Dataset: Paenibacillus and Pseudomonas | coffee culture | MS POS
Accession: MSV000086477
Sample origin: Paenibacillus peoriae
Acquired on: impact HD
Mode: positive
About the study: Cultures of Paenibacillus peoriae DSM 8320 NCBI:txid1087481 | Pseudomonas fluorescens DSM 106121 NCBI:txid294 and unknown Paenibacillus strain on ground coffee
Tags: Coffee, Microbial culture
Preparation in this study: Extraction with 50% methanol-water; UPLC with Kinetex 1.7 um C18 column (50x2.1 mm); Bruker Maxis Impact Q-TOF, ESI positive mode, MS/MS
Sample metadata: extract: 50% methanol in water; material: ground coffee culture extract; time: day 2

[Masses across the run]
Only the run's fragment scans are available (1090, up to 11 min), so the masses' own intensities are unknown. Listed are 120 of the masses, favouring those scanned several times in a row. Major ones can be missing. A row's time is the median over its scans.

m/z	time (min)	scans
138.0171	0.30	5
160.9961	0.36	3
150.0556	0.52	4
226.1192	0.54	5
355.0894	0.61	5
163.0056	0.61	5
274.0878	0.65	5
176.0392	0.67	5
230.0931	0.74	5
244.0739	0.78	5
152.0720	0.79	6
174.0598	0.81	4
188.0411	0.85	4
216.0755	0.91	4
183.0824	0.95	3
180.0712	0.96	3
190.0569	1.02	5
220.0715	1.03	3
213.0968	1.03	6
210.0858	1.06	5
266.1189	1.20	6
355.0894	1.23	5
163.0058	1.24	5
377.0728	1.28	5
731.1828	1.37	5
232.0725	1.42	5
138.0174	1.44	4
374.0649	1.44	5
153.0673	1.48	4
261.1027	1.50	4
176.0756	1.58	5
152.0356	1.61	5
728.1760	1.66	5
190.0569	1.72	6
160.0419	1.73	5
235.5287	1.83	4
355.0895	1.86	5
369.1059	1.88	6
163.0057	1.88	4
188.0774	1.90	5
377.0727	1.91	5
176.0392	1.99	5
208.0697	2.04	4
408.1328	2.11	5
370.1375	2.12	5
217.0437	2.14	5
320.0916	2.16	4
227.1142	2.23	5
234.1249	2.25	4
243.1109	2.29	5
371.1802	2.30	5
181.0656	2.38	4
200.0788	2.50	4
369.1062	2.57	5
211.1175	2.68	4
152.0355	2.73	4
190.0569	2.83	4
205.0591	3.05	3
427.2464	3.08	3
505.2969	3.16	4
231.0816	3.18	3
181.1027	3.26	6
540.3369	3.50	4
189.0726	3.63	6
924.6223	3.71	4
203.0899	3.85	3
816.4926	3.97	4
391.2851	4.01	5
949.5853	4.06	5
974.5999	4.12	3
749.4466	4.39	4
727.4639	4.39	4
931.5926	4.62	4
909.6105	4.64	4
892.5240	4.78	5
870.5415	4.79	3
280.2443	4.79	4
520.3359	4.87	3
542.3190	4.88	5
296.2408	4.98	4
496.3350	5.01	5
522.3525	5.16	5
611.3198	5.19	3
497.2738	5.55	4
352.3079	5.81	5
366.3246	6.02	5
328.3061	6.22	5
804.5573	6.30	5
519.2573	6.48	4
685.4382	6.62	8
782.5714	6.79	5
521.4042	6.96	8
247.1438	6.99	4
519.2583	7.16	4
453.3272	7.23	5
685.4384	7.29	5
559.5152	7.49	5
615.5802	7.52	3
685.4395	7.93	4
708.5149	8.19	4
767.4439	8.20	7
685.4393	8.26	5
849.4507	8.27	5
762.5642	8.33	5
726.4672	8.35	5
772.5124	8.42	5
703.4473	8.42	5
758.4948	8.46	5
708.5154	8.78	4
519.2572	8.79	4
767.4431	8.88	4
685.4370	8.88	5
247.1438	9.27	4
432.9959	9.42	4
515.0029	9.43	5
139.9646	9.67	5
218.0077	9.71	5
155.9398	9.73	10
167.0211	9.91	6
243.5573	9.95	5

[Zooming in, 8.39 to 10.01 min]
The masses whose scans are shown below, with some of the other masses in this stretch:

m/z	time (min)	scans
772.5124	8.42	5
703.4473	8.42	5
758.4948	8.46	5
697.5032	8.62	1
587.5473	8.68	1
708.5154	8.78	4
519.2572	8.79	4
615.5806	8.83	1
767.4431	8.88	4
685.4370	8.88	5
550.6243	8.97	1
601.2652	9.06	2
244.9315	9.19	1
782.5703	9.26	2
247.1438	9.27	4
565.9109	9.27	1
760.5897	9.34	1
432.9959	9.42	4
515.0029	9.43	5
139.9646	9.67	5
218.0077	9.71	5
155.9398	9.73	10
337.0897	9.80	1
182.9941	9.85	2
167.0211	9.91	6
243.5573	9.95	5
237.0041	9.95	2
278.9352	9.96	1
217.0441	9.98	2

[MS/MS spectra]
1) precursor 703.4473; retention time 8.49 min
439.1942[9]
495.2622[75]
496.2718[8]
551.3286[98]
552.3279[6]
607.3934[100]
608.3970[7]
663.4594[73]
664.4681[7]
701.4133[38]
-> Ion formula probably C42H65NaO5P+. (p = 0.87).
Annotated peaks:
  495.2622 = C28H41NaO4P+
  607.3934 = C38H56O4P+ loss of C4H9NaO

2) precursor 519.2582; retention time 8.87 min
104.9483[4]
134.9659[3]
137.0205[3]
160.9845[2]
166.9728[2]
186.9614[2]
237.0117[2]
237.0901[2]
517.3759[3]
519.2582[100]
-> Ion formula probably C26H40NaO9+. This scan alone may not settle the call.

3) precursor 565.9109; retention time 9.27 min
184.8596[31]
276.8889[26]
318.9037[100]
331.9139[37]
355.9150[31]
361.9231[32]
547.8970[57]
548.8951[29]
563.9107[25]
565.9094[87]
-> Reads as inorganic or metal-containing ion. (p = 0.80)

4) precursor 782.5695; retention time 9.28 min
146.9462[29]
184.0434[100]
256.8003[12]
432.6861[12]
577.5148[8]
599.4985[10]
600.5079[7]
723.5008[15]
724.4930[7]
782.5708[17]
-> A weak lead: PC O-34:2;O, C42H82NO8P, [M+Na]+. (p = 0.61).
Annotated peaks:
  146.9462 = CHNaO5P+
  724.4930 = C38H72NNaO8P+ loss of C4H10
  782.5708 = C42H82NNaO8P+ precursor

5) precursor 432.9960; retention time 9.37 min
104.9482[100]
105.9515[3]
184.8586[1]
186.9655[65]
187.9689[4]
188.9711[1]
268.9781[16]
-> Reads as inorganic or metal-containing ion. (p = 0.80)

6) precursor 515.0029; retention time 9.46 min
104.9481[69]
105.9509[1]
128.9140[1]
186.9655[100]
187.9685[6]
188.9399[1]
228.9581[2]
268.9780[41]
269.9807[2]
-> Reads as inorganic or metal-containing ion. (p = 0.80)

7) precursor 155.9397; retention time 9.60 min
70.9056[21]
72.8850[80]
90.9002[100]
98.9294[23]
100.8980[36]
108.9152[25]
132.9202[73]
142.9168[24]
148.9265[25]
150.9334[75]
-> Reads as inorganic or metal-containing ion. (p = 0.80)

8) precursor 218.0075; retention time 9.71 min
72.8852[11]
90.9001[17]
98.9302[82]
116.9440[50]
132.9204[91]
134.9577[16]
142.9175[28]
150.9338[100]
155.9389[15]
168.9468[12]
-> Reads as inorganic or metal-containing ion. (p = 0.80)

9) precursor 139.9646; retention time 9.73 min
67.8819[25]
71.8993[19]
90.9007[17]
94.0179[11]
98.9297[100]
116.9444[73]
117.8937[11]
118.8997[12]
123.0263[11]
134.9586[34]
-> Reads as inorganic or metal-containing ion. (p = 0.80)

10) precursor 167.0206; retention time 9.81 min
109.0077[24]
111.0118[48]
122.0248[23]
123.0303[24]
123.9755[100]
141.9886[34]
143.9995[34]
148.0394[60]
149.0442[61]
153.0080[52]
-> Precursor loses CO2 to 123.0303. Formula: undetermined. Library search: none.

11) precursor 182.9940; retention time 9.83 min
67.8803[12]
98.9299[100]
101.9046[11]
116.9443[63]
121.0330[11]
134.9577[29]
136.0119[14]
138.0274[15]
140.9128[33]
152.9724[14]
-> Reads as inorganic or metal-containing ion. (p = 0.80)

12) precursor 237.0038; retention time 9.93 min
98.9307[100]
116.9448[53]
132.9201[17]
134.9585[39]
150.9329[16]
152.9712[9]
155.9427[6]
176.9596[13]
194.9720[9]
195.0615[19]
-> Reads as inorganic or metal-containing ion. (p = 0.80)

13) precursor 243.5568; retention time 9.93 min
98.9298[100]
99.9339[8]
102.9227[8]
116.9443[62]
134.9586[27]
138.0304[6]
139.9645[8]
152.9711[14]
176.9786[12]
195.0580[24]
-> Reads as inorganic or metal-containing ion. (p = 0.80)

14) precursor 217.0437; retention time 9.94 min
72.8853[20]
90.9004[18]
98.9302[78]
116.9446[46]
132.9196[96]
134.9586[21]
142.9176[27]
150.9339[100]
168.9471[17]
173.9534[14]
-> Reads as inorganic or metal-containing ion. (p = 0.80)

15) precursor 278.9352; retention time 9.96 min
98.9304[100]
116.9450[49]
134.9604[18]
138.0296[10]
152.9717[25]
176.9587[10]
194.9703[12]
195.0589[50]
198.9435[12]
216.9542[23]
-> Reads as inorganic or metal-containing ion. (p = 0.80)

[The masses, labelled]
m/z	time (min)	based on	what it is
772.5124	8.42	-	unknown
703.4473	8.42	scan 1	tentatively C42H65NaO5P+
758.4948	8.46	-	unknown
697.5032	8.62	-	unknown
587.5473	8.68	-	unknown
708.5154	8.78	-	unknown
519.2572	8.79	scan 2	tentatively C26H40NaO9+
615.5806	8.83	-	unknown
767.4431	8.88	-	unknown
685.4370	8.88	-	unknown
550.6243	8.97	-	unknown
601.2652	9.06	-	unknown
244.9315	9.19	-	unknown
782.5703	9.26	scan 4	tentatively PC O-34:2;O, C42H82NO8P [M+Na]+
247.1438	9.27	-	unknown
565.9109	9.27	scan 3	probably an inorganic or metal-containing ion
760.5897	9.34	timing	probably [M+H]+ of the molecule that gives 782.5703 (tentatively PC O-34:2;O)
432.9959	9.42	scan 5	probably an inorganic or metal-containing ion
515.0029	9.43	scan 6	probably an inorganic or metal-containing ion
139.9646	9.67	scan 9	probably an inorganic or metal-containing ion
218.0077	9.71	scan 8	probably an inorganic or metal-containing ion
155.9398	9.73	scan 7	probably an inorganic or metal-containing ion
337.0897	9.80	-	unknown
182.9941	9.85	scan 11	probably an inorganic or metal-containing ion
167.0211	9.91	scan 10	unknown
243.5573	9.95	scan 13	probably an inorganic or metal-containing ion
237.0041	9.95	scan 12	probably an inorganic or metal-containing ion
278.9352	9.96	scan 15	probably an inorganic or metal-containing ion
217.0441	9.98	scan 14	probably an inorganic or metal-containing ion

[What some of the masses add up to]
- At 9.26 min, 2 masses probably come from one molecule, tentatively PC O-34:2;O (C42H82NO8P): 782.5703 [M+Na]+ and 760.5897 [M+H]+.